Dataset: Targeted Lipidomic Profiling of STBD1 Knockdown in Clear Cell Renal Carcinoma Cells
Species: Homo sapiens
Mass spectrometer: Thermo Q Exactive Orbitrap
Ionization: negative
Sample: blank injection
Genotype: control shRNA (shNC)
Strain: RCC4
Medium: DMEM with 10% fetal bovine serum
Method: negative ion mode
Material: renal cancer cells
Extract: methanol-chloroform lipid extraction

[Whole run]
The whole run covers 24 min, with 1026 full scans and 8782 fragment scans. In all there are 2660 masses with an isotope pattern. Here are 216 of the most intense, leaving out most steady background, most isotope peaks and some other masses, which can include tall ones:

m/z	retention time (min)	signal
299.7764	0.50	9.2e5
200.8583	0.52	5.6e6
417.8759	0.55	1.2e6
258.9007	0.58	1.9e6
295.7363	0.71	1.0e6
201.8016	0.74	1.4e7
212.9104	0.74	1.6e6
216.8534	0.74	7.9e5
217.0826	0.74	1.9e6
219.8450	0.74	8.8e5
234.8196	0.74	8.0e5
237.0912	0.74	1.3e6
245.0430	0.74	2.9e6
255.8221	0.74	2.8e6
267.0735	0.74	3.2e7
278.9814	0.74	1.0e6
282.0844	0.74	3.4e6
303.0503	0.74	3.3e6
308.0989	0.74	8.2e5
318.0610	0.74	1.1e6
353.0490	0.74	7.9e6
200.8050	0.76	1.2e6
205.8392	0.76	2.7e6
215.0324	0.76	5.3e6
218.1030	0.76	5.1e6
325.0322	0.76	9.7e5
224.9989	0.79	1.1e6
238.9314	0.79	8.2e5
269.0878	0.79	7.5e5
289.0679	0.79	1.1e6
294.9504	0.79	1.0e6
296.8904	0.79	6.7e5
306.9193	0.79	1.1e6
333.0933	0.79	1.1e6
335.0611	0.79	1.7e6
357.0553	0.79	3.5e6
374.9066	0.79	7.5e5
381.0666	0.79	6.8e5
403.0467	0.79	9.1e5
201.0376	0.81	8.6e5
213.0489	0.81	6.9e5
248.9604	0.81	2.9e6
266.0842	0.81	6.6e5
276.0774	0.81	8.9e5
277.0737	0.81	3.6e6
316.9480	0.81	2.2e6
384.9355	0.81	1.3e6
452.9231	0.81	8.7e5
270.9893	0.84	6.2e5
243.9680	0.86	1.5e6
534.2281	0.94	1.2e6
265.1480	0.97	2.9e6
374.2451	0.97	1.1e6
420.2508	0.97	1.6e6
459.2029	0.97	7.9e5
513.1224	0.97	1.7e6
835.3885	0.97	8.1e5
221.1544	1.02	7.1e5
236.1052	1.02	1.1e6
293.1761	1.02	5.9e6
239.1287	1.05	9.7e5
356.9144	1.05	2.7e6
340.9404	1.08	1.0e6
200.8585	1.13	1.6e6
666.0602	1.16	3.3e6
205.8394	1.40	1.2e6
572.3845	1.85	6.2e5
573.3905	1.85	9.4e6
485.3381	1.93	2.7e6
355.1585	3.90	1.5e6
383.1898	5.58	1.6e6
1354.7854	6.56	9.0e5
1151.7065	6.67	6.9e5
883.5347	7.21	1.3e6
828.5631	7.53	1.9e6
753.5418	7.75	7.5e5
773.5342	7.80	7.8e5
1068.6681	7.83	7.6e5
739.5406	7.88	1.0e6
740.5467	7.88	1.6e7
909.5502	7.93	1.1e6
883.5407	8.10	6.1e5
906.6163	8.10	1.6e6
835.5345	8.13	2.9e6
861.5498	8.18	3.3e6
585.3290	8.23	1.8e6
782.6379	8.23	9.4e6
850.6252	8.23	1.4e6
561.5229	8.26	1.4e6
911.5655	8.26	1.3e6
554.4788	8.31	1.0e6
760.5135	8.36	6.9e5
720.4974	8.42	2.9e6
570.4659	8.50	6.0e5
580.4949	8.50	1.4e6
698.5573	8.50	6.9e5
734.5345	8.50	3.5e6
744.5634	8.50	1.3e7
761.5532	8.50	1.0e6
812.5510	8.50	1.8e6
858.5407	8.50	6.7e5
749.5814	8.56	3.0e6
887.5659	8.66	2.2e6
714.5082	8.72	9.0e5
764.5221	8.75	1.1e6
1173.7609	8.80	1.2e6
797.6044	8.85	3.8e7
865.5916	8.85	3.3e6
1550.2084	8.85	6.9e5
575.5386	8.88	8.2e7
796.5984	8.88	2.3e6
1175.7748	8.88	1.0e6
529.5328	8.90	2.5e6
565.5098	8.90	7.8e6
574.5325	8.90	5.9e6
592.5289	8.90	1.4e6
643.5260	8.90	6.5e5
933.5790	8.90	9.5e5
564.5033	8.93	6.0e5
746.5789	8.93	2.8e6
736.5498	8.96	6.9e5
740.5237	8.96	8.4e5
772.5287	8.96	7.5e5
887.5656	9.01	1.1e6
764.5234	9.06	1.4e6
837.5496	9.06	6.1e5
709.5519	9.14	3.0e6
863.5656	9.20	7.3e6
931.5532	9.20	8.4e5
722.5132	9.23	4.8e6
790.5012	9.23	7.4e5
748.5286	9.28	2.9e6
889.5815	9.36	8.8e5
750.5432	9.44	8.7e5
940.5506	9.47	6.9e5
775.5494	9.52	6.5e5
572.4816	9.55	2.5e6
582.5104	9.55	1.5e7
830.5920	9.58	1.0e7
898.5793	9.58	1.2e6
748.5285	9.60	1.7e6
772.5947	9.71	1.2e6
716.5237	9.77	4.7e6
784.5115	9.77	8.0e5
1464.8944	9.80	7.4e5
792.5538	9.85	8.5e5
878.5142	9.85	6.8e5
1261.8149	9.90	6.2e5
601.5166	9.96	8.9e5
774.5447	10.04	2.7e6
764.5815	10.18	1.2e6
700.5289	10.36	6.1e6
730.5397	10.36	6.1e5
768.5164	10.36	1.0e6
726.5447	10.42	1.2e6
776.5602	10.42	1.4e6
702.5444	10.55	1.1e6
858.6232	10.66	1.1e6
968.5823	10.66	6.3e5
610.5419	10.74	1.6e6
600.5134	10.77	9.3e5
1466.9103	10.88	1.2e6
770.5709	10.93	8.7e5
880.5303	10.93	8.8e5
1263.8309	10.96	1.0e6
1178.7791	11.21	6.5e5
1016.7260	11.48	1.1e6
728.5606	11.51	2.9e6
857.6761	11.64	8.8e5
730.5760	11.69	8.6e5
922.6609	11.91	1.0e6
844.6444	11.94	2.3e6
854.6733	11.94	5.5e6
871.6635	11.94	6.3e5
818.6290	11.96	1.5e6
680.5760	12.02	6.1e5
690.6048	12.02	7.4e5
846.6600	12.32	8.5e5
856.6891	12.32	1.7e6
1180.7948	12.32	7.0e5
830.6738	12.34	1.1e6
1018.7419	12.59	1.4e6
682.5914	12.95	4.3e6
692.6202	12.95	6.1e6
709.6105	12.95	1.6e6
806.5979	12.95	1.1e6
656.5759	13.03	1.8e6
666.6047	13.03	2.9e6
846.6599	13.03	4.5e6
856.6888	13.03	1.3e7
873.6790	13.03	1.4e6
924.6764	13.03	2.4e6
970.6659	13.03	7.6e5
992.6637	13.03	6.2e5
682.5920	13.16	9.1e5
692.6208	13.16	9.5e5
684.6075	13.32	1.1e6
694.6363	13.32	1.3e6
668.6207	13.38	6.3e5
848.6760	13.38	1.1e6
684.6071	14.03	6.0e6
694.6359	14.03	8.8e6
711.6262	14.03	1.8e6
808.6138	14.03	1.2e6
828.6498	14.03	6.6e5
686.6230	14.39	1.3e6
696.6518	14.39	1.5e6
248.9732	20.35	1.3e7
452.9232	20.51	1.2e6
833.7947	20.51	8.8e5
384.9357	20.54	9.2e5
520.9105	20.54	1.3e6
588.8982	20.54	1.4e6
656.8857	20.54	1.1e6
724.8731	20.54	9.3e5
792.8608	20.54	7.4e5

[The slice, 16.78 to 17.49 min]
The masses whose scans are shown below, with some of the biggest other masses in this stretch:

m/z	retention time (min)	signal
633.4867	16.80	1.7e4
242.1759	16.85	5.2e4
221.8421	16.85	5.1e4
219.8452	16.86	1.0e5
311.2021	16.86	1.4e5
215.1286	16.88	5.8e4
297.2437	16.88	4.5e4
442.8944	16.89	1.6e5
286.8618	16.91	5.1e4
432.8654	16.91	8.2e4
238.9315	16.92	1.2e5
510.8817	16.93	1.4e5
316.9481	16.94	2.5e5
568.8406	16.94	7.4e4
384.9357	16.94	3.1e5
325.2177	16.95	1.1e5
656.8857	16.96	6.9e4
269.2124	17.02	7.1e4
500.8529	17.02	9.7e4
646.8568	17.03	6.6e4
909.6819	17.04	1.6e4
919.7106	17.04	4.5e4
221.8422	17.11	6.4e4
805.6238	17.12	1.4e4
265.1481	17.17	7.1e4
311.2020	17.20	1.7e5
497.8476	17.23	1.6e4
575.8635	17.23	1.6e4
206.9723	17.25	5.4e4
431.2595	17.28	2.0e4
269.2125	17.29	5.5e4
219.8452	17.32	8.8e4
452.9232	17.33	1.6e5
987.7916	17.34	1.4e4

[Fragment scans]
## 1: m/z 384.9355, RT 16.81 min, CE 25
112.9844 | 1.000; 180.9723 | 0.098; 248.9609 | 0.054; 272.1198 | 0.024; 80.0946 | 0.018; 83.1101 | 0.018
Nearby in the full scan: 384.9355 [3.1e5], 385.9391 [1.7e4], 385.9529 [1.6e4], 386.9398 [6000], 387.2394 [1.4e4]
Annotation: Reads as salt cluster ion (C6O6F9Na2-).

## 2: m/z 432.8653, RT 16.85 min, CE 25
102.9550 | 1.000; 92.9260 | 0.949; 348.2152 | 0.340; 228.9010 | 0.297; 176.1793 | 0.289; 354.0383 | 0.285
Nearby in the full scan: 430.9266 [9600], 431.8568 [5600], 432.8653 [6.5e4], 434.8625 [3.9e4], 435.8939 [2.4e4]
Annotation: Likely inorganic or metal-containing ion.

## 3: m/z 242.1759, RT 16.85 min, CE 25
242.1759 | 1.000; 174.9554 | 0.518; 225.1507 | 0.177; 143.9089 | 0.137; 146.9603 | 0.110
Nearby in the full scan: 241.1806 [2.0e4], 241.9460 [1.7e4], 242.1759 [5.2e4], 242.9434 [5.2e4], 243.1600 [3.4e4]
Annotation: Best ion formula, uncertain: C13H24NO3-. This spectrum alone may not be enough to confirm it.

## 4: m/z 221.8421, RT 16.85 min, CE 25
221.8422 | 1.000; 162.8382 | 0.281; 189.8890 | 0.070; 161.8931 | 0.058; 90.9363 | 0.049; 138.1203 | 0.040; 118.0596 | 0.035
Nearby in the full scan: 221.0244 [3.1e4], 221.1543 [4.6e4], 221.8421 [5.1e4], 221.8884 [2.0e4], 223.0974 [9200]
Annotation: Likely inorganic or metal-containing ion.

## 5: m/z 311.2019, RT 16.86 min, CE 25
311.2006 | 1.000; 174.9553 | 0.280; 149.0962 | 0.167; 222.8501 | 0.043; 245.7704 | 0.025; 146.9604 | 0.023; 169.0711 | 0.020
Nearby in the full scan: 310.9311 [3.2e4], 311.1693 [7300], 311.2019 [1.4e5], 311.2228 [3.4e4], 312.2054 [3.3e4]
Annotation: Ion C21H27O2-, likely [M-H]- of C21H28O2; structure open.

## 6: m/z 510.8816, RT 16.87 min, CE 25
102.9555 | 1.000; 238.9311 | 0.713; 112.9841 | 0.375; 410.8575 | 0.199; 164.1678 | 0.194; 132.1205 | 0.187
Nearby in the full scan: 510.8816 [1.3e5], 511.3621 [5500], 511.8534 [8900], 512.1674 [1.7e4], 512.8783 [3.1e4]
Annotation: Likely inorganic or metal-containing ion.

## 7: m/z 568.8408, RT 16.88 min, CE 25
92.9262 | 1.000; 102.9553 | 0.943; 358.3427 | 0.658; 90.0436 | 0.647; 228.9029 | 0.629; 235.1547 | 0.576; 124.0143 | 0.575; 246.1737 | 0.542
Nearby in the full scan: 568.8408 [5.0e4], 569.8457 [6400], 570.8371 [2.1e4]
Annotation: Likely inorganic or metal-containing ion. A better scan would help confirm this.

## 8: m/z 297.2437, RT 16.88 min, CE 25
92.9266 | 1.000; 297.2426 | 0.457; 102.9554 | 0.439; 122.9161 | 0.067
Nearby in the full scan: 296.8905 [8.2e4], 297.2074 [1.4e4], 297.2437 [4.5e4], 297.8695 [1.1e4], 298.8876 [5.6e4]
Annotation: Composition C18H33O3-; not identified further. Much of the strong signal is not assigned to this ion. The spectrum may be mixed.

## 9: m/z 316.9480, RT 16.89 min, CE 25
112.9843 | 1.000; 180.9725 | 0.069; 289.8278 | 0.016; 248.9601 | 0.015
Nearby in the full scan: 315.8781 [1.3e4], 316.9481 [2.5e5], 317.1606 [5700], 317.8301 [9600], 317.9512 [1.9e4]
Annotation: Reads as salt cluster ion (C5HO6F6Na2-).

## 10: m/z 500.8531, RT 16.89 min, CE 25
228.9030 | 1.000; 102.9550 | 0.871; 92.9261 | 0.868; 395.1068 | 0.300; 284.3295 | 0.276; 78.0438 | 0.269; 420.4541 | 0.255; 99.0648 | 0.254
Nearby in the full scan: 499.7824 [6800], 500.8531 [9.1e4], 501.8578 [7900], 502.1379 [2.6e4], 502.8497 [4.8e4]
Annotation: Likely inorganic or metal-containing ion.

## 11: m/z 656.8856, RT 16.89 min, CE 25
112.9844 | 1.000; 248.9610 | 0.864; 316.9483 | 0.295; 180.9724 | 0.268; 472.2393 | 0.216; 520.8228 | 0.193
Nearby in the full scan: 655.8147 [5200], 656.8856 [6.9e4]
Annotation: Likely inorganic or metal-containing ion.

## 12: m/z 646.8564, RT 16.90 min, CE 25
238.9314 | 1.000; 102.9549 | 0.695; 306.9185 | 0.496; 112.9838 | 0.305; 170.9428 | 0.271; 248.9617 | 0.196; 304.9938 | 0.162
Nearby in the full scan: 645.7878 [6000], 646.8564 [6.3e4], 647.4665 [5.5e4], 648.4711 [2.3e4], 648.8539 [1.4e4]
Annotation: Likely inorganic or metal-containing ion.

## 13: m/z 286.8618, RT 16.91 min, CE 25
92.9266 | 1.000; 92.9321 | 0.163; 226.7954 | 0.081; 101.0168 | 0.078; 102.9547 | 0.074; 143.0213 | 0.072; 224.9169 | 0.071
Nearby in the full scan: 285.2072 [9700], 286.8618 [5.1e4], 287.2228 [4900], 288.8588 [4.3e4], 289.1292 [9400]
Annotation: Likely inorganic or metal-containing ion.

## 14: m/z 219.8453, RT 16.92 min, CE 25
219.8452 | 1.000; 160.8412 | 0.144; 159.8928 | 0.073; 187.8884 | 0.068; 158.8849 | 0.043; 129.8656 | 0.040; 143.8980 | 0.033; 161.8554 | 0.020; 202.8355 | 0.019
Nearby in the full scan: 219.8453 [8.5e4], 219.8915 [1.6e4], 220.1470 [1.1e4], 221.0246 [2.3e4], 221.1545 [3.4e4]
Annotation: Likely inorganic or metal-containing ion.

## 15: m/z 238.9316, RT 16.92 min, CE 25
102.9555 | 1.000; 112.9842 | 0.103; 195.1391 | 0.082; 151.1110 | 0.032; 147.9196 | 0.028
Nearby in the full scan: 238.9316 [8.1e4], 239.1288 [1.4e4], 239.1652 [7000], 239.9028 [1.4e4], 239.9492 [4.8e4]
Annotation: Likely inorganic or metal-containing ion. A better scan would help confirm this.

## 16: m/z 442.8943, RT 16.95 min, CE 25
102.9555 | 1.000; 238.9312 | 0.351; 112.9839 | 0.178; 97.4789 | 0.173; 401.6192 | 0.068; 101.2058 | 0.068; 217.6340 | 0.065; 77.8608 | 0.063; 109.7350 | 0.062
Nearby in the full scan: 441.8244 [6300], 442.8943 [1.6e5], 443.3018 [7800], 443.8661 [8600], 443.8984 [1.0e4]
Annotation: Likely inorganic or metal-containing ion.

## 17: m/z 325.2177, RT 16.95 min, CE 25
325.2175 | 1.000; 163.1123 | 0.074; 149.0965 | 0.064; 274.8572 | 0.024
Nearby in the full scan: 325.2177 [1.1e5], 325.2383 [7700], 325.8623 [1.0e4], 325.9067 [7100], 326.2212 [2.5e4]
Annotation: Ion C22H29O2-, likely [M-H]- of C22H30O2; structure open.
Peak assignments: 325.2175 = C22H29O2- precursor | 163.1123 = C11H15O- | 149.0965 = C10H13O-

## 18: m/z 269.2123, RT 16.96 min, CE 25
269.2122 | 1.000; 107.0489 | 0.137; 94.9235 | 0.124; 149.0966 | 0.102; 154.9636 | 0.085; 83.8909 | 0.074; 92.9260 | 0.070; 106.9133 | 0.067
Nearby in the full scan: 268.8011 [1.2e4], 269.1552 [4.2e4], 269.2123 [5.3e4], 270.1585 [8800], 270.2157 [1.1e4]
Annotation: Best ion formula, uncertain: C16H29O3-. A better scan would help confirm this. The spectrum may be mixed.

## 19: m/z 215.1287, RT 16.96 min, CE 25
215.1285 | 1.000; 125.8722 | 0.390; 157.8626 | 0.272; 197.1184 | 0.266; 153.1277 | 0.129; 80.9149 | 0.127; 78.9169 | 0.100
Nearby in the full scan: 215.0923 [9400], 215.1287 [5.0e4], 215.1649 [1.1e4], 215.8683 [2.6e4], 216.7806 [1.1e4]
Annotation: Ion C11H19O4-, likely [M-H]- of C11H20O4; structure open.

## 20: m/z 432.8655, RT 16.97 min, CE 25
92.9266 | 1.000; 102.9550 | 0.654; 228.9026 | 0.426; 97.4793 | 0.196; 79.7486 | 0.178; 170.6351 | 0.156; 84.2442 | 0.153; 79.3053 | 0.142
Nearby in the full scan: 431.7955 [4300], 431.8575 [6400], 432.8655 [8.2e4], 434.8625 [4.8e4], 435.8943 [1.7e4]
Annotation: Likely inorganic or metal-containing ion.

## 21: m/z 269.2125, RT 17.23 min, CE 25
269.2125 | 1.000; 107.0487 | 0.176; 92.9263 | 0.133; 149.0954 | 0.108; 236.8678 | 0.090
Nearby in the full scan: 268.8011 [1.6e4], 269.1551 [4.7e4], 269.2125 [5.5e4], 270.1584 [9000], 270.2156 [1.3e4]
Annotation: Best ion formula, uncertain: C16H29O3-. A better scan would help confirm this. The spectrum may be mixed.

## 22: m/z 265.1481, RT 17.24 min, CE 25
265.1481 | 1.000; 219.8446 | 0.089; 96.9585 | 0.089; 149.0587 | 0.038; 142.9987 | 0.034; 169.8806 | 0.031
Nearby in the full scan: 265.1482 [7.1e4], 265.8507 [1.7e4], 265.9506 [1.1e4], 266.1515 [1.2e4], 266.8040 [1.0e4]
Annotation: Likely inorganic or metal-containing ion. A better scan would help confirm this.

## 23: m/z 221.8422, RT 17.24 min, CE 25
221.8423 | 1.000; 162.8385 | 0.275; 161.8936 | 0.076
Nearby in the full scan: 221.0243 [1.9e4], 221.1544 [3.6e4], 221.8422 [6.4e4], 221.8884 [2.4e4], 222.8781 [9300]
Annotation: Likely inorganic or metal-containing ion. A better scan would help confirm this.

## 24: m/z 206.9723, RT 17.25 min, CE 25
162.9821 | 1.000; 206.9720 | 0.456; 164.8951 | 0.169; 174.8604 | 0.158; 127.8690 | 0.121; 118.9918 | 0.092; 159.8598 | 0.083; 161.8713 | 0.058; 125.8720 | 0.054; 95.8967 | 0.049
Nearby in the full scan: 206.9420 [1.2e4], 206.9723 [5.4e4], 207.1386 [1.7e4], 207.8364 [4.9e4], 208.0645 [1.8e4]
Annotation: Likely inorganic or metal-containing ion.

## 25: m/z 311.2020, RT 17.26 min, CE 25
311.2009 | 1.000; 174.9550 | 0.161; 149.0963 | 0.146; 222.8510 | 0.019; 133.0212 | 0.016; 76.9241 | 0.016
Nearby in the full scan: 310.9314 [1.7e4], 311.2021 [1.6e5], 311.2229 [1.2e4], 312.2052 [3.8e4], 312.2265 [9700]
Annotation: Ion C21H27O2-, likely [M-H]- of C21H28O2; structure open.

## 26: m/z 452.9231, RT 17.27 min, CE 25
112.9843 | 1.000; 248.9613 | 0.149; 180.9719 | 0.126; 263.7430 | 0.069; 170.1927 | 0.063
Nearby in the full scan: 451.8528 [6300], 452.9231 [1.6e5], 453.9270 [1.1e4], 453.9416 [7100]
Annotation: Reads as salt cluster ion (C7H7O14Na6-).

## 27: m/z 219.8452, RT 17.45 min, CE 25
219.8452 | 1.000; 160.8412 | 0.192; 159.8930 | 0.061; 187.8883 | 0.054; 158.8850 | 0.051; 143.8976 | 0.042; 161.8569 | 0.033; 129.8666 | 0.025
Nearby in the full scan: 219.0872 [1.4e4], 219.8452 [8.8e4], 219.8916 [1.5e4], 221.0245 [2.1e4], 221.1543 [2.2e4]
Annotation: Likely inorganic or metal-containing ion.

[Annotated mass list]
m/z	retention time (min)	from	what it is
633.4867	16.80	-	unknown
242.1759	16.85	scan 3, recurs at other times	tentatively C13H24NO3- (perhaps background, or a peak's tail)
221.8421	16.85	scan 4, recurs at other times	probably an inorganic or metal-containing ion (perhaps background, or a peak's tail)
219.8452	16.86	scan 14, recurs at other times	probably an inorganic or metal-containing ion (perhaps background, or a peak's tail)
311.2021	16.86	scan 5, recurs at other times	probably C21H28O2 [M-H]- (perhaps background, or a peak's tail)
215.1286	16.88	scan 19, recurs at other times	probably C11H20O4 [M-H]- (perhaps background, or a peak's tail)
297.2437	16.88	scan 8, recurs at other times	probably C18H33O3- (the spectrum may be mixed) (perhaps background, or a peak's tail)
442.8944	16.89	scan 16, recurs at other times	probably an inorganic or metal-containing ion (perhaps background, or a peak's tail)
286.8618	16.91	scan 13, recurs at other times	probably an inorganic or metal-containing ion (perhaps background, or a peak's tail)
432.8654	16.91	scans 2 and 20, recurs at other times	probably an inorganic or metal-containing ion (perhaps background, or a peak's tail)
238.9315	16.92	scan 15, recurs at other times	probably an inorganic or metal-containing ion (perhaps background, or a peak's tail)
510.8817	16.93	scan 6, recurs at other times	probably an inorganic or metal-containing ion (perhaps background, or a peak's tail)
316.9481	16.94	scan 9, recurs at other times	probably a salt cluster ion (perhaps background, or a peak's tail)
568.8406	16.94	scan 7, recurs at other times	probably an inorganic or metal-containing ion (perhaps background, or a peak's tail)
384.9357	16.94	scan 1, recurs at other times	probably a salt cluster ion (perhaps background, or a peak's tail)
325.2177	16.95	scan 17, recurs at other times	probably C22H30O2 [M-H]- (perhaps background, or a peak's tail)
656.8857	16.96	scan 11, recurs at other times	probably an inorganic or metal-containing ion (perhaps background, or a peak's tail)
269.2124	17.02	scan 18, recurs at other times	tentatively C16H29O3- (the spectrum may be mixed) (perhaps background, or a peak's tail)
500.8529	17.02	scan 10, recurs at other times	probably an inorganic or metal-containing ion (perhaps background, or a peak's tail)
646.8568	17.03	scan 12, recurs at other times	probably an inorganic or metal-containing ion (perhaps background, or a peak's tail)
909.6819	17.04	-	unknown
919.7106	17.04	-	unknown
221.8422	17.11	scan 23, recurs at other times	probably an inorganic or metal-containing ion (perhaps background, or a peak's tail)
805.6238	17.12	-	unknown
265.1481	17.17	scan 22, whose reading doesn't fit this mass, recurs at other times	unknown (perhaps background, or a peak's tail)
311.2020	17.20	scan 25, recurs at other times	probably C21H28O2 [M-H]- (perhaps background, or a peak's tail)
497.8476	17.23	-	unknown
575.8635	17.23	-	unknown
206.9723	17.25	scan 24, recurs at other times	probably an inorganic or metal-containing ion (perhaps background, or a peak's tail)
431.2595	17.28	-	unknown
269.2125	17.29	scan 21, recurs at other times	tentatively C16H29O3- (the spectrum may be mixed) (perhaps background, or a peak's tail)
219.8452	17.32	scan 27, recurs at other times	probably an inorganic or metal-containing ion (perhaps background, or a peak's tail)
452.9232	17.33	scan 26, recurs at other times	probably a salt cluster ion (perhaps background, or a peak's tail)
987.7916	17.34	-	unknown